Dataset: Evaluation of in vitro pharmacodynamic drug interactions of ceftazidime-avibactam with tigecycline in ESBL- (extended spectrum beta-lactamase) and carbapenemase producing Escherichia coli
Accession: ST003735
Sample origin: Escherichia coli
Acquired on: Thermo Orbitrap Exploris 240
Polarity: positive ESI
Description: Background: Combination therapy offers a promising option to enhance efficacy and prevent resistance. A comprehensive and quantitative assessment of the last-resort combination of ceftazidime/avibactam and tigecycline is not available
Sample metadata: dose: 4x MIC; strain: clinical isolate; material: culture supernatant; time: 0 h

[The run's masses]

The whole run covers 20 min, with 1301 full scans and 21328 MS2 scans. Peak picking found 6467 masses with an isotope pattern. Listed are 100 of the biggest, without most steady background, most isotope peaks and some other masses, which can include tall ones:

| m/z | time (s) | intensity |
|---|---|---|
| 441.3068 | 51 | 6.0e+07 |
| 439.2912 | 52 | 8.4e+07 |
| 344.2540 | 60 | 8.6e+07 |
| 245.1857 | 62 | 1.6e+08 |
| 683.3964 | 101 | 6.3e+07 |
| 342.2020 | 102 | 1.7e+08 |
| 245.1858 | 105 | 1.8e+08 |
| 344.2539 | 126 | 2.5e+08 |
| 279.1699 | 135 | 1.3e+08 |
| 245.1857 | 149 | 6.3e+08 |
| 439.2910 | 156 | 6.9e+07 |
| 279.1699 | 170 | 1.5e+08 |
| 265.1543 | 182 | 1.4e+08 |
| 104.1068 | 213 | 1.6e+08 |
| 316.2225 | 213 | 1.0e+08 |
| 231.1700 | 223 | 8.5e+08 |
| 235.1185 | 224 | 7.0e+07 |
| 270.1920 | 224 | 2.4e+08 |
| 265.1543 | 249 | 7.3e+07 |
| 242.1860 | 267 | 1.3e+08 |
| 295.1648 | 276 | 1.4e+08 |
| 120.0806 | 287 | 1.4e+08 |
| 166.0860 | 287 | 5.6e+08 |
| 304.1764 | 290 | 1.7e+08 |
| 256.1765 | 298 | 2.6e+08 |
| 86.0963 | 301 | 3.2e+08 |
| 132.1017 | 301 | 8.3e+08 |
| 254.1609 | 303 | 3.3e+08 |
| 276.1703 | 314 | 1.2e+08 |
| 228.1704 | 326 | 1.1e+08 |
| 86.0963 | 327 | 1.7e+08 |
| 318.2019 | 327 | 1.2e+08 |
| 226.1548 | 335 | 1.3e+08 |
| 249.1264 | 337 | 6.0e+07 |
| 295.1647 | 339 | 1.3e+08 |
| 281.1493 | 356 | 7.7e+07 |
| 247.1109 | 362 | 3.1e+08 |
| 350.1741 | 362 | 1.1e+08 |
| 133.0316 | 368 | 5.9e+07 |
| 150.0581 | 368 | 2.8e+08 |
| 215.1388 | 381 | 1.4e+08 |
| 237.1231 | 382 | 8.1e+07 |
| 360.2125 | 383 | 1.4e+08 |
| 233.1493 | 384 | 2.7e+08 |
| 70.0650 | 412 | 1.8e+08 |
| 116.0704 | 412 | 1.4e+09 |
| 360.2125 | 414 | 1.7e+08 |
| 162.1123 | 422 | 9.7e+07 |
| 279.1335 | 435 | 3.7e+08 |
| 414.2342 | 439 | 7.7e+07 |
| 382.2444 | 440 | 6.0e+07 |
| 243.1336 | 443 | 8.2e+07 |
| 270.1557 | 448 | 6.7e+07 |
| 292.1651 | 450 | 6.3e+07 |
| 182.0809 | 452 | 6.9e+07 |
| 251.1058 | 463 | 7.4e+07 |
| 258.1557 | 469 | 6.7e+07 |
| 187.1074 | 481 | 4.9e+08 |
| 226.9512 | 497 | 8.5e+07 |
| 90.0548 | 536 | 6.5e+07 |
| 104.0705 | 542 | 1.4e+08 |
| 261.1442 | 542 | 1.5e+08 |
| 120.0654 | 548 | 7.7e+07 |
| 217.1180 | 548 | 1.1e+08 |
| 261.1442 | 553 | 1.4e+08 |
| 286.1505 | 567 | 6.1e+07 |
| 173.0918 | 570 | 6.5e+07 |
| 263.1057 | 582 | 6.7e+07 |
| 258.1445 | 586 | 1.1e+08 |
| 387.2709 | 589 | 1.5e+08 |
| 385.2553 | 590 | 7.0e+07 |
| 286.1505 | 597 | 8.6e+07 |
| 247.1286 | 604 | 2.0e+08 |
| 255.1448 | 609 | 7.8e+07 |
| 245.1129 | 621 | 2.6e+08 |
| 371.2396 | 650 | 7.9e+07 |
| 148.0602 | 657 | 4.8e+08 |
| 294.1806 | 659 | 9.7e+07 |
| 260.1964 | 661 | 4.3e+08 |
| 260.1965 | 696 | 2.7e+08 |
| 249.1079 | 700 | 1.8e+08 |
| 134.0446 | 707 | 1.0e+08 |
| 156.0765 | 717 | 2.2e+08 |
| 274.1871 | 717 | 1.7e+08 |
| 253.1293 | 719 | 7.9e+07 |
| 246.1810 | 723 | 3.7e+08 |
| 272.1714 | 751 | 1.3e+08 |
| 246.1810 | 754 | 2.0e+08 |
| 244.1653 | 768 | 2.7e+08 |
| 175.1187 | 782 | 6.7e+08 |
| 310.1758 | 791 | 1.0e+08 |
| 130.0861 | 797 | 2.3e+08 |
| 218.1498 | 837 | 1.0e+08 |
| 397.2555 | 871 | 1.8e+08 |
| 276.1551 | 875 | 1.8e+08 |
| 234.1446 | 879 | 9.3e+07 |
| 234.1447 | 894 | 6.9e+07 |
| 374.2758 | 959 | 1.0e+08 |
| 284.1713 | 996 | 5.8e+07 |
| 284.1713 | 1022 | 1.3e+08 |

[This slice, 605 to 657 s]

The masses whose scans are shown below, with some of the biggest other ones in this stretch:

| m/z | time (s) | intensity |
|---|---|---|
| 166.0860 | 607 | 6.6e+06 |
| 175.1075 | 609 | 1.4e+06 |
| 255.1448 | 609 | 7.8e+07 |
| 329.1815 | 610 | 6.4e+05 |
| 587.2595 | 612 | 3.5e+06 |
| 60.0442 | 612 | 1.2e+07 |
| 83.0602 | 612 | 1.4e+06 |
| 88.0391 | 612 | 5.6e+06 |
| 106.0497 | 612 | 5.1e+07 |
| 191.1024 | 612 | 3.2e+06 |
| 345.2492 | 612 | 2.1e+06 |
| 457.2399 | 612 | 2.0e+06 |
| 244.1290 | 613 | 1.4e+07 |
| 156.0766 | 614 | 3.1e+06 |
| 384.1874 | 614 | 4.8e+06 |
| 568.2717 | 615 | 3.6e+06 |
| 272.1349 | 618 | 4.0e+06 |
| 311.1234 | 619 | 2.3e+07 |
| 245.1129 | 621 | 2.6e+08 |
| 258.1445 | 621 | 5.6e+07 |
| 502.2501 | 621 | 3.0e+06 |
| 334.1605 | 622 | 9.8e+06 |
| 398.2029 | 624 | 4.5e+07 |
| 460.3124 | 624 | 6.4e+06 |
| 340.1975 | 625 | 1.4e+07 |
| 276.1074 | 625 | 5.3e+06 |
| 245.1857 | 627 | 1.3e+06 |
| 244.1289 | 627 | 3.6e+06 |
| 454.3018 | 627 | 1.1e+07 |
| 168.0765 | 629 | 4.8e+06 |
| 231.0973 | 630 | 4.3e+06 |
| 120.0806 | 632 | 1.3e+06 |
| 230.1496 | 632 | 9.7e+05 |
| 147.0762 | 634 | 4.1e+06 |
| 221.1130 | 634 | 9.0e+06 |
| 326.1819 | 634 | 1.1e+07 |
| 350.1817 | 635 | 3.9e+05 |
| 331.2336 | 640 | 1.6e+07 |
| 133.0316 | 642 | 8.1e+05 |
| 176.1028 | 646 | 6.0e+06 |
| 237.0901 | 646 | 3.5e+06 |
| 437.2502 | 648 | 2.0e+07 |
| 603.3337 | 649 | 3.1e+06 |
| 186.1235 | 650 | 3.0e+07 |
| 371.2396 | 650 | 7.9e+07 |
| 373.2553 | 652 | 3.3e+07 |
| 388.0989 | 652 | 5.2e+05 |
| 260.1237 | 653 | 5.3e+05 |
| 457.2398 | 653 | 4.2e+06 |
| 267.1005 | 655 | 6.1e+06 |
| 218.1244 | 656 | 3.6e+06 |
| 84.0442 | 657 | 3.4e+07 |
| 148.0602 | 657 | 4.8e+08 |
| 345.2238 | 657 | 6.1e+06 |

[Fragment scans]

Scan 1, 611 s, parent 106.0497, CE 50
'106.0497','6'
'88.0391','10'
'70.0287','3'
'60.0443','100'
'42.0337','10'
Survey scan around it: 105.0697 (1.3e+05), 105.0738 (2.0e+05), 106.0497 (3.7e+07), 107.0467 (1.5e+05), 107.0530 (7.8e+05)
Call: [M+H]+ of C3H7NO3, probably SERINE, NC(CO)C(=O)O. Likely class: Carboxylic acids and derivatives.
Annotated peaks: 42.0337 = C2H4N+ loss of CH2O2 + H2O; 60.0443 = C2H6NO+ loss of CH2O2; 88.0391 = C3H6NO2+ loss of H2O; 106.0497 = C3H8NO3+ precursor
Candidates for C3H7NO3 [M+H]+, with the chance of each: SERINE, NC(CO)C(=O)O 0.72; not listed 0.28

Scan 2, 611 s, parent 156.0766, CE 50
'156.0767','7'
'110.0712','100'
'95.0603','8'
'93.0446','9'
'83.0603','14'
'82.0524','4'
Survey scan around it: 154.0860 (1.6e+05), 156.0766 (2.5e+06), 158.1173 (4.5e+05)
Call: Putatively histidine (C6H9N3O2, [M+H]+): NC(Cc1cnc[nH]1)C(=O)O. Class: Organic acids and derivatives / Carboxylic acids and derivatives.
Annotated peaks: 83.0603 = C4H7N2+ (piece *Cc1cnc[nH]1); 93.0446 = C5H5N2+ loss of CH5NO2; 95.0603 = C5H7N2+ loss of CH3NO2; 110.0712 = C5H8N3+ histidine immonium; 156.0767 = C6H10N3O2+ precursor

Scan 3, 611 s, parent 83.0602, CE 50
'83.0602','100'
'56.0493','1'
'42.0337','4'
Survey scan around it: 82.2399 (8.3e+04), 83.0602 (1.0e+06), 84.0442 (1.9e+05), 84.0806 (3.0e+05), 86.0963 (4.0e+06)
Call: Ion formula C4H7N2+; adduct and structure open. Possibly formed in the source.
Annotated peaks: 42.0337 = C2H4N+ loss of C2H3N; 56.0493 = C3H6N+ loss of HCN; 83.0602 = C4H7N2+ precursor

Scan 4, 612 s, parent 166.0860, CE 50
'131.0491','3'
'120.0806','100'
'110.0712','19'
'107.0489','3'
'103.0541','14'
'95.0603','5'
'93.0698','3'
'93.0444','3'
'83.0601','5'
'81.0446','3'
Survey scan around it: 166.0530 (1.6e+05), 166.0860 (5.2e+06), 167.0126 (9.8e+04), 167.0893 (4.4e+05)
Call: Ion C9H12NO2+, likely [M+H]+ of C9H11NO2; structure open. Likely class: Carboxylic acids and derivatives.
Annotated peaks: 103.0541 = C8H7+ loss of CH5NO2; 120.0806 = C8H10N+ loss of CH2O2
Candidates for C9H11NO2 [M+H]+, with the chance of each: Phenylalanine, NC(Cc1ccccc1)C(=O)O 0.37; not listed 0.63

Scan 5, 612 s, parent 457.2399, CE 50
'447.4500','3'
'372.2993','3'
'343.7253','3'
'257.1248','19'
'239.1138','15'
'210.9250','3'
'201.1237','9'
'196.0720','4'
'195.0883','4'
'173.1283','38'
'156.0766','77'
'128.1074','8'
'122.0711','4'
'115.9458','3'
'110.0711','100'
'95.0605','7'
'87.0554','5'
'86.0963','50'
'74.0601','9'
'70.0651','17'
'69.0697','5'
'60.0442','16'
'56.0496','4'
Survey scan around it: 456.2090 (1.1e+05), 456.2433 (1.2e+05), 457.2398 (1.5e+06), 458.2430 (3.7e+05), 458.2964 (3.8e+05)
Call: Ion C19H33N6O7+, likely [M+H]+ of C19H32N6O7; structure open. Likely class: Polypeptides.
Annotated peaks: 56.0496 = C3H6N+; 60.0442 = C2H6NO+; 69.0697 = C5H9+; 70.0651 = C4H8N+; 74.0601 = C3H8NO+; 86.0963 = C5H12N+; 87.0554 = C3H7N2O+; 95.0605 = C5H7N2+; 110.0711 = C5H8N3+; 122.0711 = C6H8N3+; 128.1074 = C7H14NO+; 156.0766 = C6H10N3O2+; 173.1283 = C8H17N2O2+; 195.0883 = C8H11N4O2+; 201.1237 = C9H17N2O3+; 239.1138 = C10H15N4O3+; 257.1248 = C10H17N4O4+
Candidates for C19H32N6O7 [M+H]+, with the chance of each: CC(C)CC(NC(=O)C(N)CO)C(=O)NC(C(=O)NC(Cc1cnc[nH]1)C(=O)O)C(C)O (in silico) 0.07; CCC(C)C(NC(=O)C(N)CO)C(=O)NC(C(=O)NC(Cc1cnc[nH]1)C(=O)O)C(C)O (in silico) 0.06; not listed 0.87

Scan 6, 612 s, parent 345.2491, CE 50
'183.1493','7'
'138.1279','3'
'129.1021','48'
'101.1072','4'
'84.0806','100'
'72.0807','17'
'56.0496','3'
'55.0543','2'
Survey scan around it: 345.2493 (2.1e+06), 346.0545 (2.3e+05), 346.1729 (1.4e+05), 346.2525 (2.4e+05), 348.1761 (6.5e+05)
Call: Ion C16H33N4O4+, likely [M+H]+ of C16H32N4O4; structure open. Likely class: Polypeptides.
Annotated peaks: 72.0807 = C4H10N+; 84.0806 = C5H10N+; 129.1021 = C6H13N2O+; 183.1493 = C10H19N2O+ loss of C6H14N2O3

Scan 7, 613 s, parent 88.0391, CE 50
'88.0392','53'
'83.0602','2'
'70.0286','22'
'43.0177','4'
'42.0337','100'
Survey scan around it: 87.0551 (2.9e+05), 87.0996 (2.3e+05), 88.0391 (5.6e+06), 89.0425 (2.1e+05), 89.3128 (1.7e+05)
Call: Elutes with scan 1, and the two masses fit one molecule, C3H7NO3, as [M+H]+ there and [M+H-H2O]+ here. The ion is then C3H6NO2+.
Annotated peaks: 42.0337 = C2H4N+ loss of CH2O2; 70.0286 = C3H4NO+ loss of H2O; 88.0392 = C3H6NO2+ precursor
Candidates for C3H5NO2 [M+H]+, with the chance of each: Dehydroalanine, C=C(N)C(=O)O 0.22; aziridine-2-carboxylic acid, O=C(O)C1CN1 0.07; not listed 0.71

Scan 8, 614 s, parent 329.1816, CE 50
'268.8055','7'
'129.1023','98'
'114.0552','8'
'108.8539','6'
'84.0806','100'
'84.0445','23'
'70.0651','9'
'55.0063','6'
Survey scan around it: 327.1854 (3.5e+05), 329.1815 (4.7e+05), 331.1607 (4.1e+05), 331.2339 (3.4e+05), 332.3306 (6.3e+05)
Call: Ion formula C14H25N4O5+; adduct and structure open.
Annotated peaks: 70.0651 = C4H8N+; 84.0445 = C4H6NO+; 84.0806 = C5H10N+; 114.0552 = C5H8NO2+; 129.1023 = C6H13N2O+

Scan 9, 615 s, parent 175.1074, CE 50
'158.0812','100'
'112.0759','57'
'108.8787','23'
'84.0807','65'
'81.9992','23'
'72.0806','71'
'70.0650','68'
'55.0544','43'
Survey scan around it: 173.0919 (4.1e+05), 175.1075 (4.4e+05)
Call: Ion C7H15N2O3+, likely [M+H]+ of C7H14N2O3; structure open. Likely class: Carboxylic acids and derivatives.
Annotated peaks: 55.0544 = C4H7+ loss of C3H8N2O3; 70.0650 = C4H8N+ loss of C3H7NO3; 72.0806 = C4H10N+ loss of C3H5NO3; 84.0807 = C5H10N+ loss of C2H5NO3; 112.0759 = C6H10NO+ loss of CH5NO2; 158.0812 = C7H12NO3+ loss of NH3

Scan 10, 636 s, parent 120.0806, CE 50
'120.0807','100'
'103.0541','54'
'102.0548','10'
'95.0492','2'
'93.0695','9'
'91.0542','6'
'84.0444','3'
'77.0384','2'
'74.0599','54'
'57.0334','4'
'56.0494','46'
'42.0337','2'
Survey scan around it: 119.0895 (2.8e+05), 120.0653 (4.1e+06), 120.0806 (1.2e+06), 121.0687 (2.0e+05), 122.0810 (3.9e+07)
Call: Ion formula C8H10N+; adduct and structure open. Possibly formed in the source. The spectrum may be mixed.
Annotated peaks: 56.0494 = C3H6N+ loss of C5H4; 77.0384 = C6H5+ loss of C2H5N; 91.0542 = C7H7+ loss of CH3N; 93.0695 = C7H9+ loss of HCN; 103.0541 = C8H7+ loss of NH3; 120.0807 = C8H10N+ precursor

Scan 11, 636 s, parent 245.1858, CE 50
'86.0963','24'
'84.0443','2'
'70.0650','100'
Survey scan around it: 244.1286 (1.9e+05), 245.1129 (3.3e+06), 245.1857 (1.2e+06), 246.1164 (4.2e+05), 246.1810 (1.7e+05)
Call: Ion C12H25N2O3+, likely [M+H]+ of C12H24N2O3; structure open. Likely class: Carboxylic acids and derivatives. The spectrum may be mixed.
Annotated peaks: 70.0650 = C4H8N+ loss of C8H17NO3; 86.0963 = C5H12N+ loss of C7H13NO3
Candidates for C12H24N2O3 [M+H]+, with the chance of each: Leucylleucine, CC(C)CC(N)C(=O)NC(CC(C)C)C(=O)O 0.21; Ornithine-C7:0, CCCCCCC(=O)NC(CCCN)C(=O)O 0.04; H-Leu-Ile-OH, CCC(C)C(NC(=O)C(N)CC(C)C)C(=O)O 0.04; not listed 0.71

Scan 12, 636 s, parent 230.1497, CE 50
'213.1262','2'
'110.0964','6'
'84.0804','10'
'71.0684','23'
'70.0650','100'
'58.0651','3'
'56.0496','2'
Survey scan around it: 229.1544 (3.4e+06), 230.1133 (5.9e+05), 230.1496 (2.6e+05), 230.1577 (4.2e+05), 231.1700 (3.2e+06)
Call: Ion C10H20N3O3+, likely [M+H]+ of C10H19N3O3; structure open. Likely class: Carboxylic acids and derivatives. The spectrum may be mixed.
Annotated peaks: 70.0650 = C4H8N+ loss of C6H12N2O3; 84.0804 = C5H10N+ loss of C5H10N2O3; 110.0964 = C7H12N+ loss of C3H8N2O3

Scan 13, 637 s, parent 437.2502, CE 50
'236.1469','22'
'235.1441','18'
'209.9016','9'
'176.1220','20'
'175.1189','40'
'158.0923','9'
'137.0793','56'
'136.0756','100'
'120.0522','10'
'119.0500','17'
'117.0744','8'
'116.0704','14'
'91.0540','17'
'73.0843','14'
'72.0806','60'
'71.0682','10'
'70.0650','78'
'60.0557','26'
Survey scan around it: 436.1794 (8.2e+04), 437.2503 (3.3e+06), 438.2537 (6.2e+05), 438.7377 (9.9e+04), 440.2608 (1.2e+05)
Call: Tentatively Tyr-Val-Arg, CC(C)C(NC(=O)C(N)Cc1ccc(O)cc1)C(=O)NC(CCCN=C(N)N)C(=O)O or a related isomer (C20H32N6O5, [M+H]+). Likely class: Polypeptides.
Annotated peaks: 70.0650 = C4H8N+; 72.0806 = C4H10N+; 91.0540 = C7H7+; 116.0704 = C5H10NO2+; 136.0756 = C8H10NO+; 158.0923 = C6H12N3O2+; 175.1189 = C6H15N4O2+; 235.1441 = C13H19N2O2+
Candidates for C20H32N6O5 [M+H]+, with the chance of each: Tyr-Val-Arg, CC(C)C(NC(=O)C(N)Cc1ccc(O)cc1)C(=O)NC(CCCN=C(N)N)C(=O)O 0.11; not listed 0.89

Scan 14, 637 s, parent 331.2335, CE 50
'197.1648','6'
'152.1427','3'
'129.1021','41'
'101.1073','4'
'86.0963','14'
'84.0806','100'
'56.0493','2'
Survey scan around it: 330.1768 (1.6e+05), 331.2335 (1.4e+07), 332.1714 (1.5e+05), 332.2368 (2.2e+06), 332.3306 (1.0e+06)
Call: Tentatively Lys-Ala-Leu, CC(C)CC(NC(=O)C(C)NC(=O)C(N)CCCCN)C(=O)O or a related isomer (C15H30N4O4, [M+H]+). Likely class: Polypeptides.
Annotated peaks: 84.0806 = C5H10N+; 86.0963 = C5H12N+; 129.1021 = C6H13N2O+; 197.1648 = C11H21N2O+ loss of C4H10N2O3

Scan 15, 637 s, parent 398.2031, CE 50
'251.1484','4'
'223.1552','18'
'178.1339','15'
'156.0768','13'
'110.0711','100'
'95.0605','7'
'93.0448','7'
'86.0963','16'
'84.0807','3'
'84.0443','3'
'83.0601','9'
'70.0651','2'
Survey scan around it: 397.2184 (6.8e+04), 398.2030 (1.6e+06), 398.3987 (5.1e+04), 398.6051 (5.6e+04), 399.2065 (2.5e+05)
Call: Tentatively CCC(C)C(NC(=O)C(N)Cc1cnc[nH]1)C(=O)NC(CCC(=O)O)C(=O)O or a related isomer (C17H27N5O6, [M+H]+). Likely class: Polypeptides.
Annotated peaks: 83.0601 = C4H7N2+; 86.0963 = C5H12N+; 93.0448 = C5H5N2+; 95.0605 = C5H7N2+; 110.0711 = C5H8N3+; 156.0768 = C6H10N3O2+; 178.1339 = C10H16N3+; 223.1552 = C11H19N4O+ loss of C6H9NO5
Candidates for C17H27N5O6 [M+H]+, with the chance of each: CCC(C)C(NC(=O)C(N)Cc1cnc[nH]1)C(=O)NC(CCC(=O)O)C(=O)O 0.40; CC(C)CC(NC(=O)C(N)Cc1cnc[nH]1)C(=O)NC(CCC(=O)O)C(=O)O 0.08; not listed 0.52

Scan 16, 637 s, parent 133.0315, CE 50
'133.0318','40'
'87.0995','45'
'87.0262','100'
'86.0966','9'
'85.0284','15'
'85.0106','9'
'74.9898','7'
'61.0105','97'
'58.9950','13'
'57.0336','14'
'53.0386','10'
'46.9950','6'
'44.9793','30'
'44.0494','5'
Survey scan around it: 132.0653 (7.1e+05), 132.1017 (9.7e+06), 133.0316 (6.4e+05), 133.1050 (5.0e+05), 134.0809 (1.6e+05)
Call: Ion C5H9O2S+, likely [M+H]+ of C5H8O2S; structure open.
Annotated peaks: 44.9793 = CHS+ loss of C4H8O2; 46.9950 = CH3S+ loss of C4H6O2; 53.0386 = C4H5+ loss of CH4O2S; 57.0336 = C3H5O+ loss of C2H4OS; 58.9950 = C2H3S+ loss of C3H6O2; 61.0105 = C2H5S+ loss of C3H4O2; 74.9898 = C2H3OS+ loss of C3H6O; 85.0106 = C4H5S+ loss of CH4O2; 85.0284 = C4H5O2+ loss of CH4S; 87.0262 = C4H7S+ loss of CH2O2; 133.0318 = C5H9O2S+ precursor
Candidates for C5H8O2S [M+H]+, with the chance of each: 3-methylsulfanyloxolan-2-one, CSC1CCOC1=O 0.19; not listed 0.81

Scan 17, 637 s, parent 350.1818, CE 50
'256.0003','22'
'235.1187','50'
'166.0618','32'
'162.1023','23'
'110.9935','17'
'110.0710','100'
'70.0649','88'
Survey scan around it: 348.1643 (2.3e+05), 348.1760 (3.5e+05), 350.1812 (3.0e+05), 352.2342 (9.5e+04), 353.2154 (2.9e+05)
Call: Ion C16H24N5O4+, likely [M+H]+ of C16H23N5O4; structure open. Likely class: Polypeptides.
Annotated peaks: 70.0649 = C4H8N+; 110.0710 = C5H8N3+; 162.1023 = C9H12N3+ loss of C7H12N2O4; 166.0618 = C7H8N3O2+ loss of C9H16N2O2; 235.1187 = C11H15N4O2+ loss of C5H9NO2
Candidates for C16H23N5O4 [M+H]+, with the chance of each: O=C(NC(Cc1cnc[nH]1)C(=O)N1CCCC1C(=O)O)C1CCCN1 0.46; NC(Cc1cnc[nH]1)C(=O)N1CCCC1C(=O)N1CCCC1C(=O)O 0.22; not listed 0.32

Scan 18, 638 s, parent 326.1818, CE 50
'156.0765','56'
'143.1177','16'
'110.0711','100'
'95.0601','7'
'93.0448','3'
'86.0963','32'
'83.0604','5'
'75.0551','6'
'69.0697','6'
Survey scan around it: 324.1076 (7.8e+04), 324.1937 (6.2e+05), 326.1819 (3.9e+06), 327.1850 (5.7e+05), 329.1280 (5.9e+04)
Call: Tentatively CCC(C)C(NC(=O)CN)C(=O)NC(Cc1cnc[nH]1)C(=O)O or a related isomer (C14H23N5O4, [M+H]+). Likely class: Polypeptides.
Annotated peaks: 69.0697 = C5H9+; 75.0551 = C2H7N2O+; 83.0604 = C4H7N2+; 86.0963 = C5H12N+; 95.0601 = C5H7N2+; 110.0711 = C5H8N3+; 143.1177 = C7H15N2O+ loss of C7H9N3O3; 156.0765 = C6H10N3O2+ loss of C8H14N2O2
Candidates for C14H23N5O4 [M+H]+, with the chance of each: CCC(C)C(NC(=O)CN)C(=O)NC(Cc1cnc[nH]1)C(=O)O 0.38; CC(C)CC(NC(=O)CN)C(=O)NC(Cc1cnc[nH]1)C(=O)O 0.05; not listed 0.57

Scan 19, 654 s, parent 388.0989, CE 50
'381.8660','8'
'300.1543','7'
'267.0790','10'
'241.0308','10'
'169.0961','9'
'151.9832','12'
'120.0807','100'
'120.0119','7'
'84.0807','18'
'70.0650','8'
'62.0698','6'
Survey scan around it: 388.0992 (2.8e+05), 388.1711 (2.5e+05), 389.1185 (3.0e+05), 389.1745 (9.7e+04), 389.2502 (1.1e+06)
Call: Ion C15H22N3O5S2+, likely [M+H]+ of C15H21N3O5S2; structure open. Likely class: Carboxylic acids and derivatives.
Annotated peaks: 70.0650 = C4H8N+; 84.0807 = C5H10N+; 120.0119 = C3H6NO2S+; 120.0807 = C8H10N+; 151.9832 = C3H6NO2S2+; 169.0961 = C8H13N2O2+; 267.0790 = C12H15N2O3S+ loss of C3H7NO2S
Candidates for C15H21N3O5S2 [M+H]+, with the chance of each: NC(CSSCC(NC(=O)C(N)Cc1ccccc1)C(=O)O)C(=O)O (in silico) 0.20; not listed 0.80

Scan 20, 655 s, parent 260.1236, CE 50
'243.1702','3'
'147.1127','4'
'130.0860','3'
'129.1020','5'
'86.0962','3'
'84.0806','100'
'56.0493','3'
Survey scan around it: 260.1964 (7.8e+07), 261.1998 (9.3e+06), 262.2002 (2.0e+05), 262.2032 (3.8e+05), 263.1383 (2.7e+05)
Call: Ion formula C10H18N3O5+; adduct and structure open. Likely class: Carboxylic acids and derivatives.
Annotated peaks: 84.0806 = C5H10N+ loss of C5H8N2O5; 129.1020 = C6H13N2O+ loss of C4H5NO4

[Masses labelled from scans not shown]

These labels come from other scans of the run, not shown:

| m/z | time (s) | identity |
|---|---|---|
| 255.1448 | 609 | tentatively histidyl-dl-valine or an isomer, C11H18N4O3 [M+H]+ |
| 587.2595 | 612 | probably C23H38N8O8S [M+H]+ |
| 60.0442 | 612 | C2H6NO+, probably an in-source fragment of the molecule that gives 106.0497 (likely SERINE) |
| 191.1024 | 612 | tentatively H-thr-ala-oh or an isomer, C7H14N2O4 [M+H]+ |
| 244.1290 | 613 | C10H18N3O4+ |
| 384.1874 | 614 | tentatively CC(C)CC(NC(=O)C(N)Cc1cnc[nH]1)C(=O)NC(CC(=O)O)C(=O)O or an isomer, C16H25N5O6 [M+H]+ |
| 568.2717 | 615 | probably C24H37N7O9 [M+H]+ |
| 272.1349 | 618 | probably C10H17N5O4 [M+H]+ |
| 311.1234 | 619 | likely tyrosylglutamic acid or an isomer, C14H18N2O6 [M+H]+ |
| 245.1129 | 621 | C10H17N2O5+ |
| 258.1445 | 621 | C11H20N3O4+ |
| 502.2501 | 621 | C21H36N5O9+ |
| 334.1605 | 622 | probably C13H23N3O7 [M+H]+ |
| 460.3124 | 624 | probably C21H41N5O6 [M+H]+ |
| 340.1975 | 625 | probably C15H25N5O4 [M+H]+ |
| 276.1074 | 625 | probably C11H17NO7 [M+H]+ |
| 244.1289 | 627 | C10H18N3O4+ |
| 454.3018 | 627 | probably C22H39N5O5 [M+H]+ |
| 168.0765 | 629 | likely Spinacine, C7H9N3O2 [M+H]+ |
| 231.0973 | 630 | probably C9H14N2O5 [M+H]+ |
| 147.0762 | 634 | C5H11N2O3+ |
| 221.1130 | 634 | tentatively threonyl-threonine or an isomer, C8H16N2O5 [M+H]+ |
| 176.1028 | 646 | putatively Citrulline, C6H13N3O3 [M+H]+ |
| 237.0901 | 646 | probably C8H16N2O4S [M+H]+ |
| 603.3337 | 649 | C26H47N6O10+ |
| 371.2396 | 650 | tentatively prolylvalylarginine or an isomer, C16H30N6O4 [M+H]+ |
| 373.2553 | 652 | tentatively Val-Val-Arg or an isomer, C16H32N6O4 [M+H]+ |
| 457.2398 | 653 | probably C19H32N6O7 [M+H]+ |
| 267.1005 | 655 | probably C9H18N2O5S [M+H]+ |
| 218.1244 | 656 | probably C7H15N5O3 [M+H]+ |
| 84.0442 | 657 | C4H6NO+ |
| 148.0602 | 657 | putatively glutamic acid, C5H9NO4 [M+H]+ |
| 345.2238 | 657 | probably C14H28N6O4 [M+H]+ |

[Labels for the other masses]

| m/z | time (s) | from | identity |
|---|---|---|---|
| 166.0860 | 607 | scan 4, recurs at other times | probably C9H11NO2 [M+H]+ (perhaps background, or a peak's tail) |
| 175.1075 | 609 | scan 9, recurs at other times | probably C7H14N2O3 [M+H]+ (perhaps background, or a peak's tail) |
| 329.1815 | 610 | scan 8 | C14H25N4O5+ |
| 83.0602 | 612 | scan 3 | C4H7N2+ |
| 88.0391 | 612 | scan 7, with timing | probably [M+H-H2O]+ of the molecule that gives 106.0497 (likely SERINE) |
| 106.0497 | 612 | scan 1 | likely SERINE, C3H7NO3 [M+H]+ |
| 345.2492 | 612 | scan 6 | probably C16H32N4O4 [M+H]+ |
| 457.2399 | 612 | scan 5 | probably C19H32N6O7 [M+H]+ |
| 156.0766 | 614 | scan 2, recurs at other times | putatively histidine, C6H9N3O2 [M+H]+ (perhaps background, or a peak's tail) |
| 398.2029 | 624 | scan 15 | tentatively CCC(C)C(NC(=O)C(N)Cc1cnc[nH]1)C(=O)NC(CCC(=O)O)C(=O)O or an isomer, C17H27N5O6 [M+H]+ |
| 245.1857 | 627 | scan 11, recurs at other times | probably C12H24N2O3 [M+H]+ (the spectrum may be mixed) (perhaps background, or a peak's tail) |
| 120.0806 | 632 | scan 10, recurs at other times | C8H10N+ (the spectrum may be mixed) (perhaps background, or a peak's tail) |
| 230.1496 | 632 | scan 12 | probably C10H19N3O3 [M+H]+ (the spectrum may be mixed) |
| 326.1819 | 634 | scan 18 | tentatively CCC(C)C(NC(=O)CN)C(=O)NC(Cc1cnc[nH]1)C(=O)O or an isomer, C14H23N5O4 [M+H]+ |
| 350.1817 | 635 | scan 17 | probably C16H23N5O4 [M+H]+ |
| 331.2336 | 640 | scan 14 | tentatively Lys-Ala-Leu or an isomer, C15H30N4O4 [M+H]+ |
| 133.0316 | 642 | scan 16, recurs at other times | probably C5H8O2S [M+H]+ (perhaps background, or a peak's tail) |
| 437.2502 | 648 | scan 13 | tentatively Tyr-Val-Arg or an isomer, C20H32N6O5 [M+H]+ |
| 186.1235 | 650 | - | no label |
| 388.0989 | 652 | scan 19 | probably C15H21N3O5S2 [M+H]+ |
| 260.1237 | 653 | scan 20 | C10H18N3O5+ |

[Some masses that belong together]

- At 612 s, 3 masses probably come from one molecule, likely SERINE (C3H7NO3): 106.0497 [M+H]+, 88.0391 [M+H-H2O]+ and 60.0442 fragment.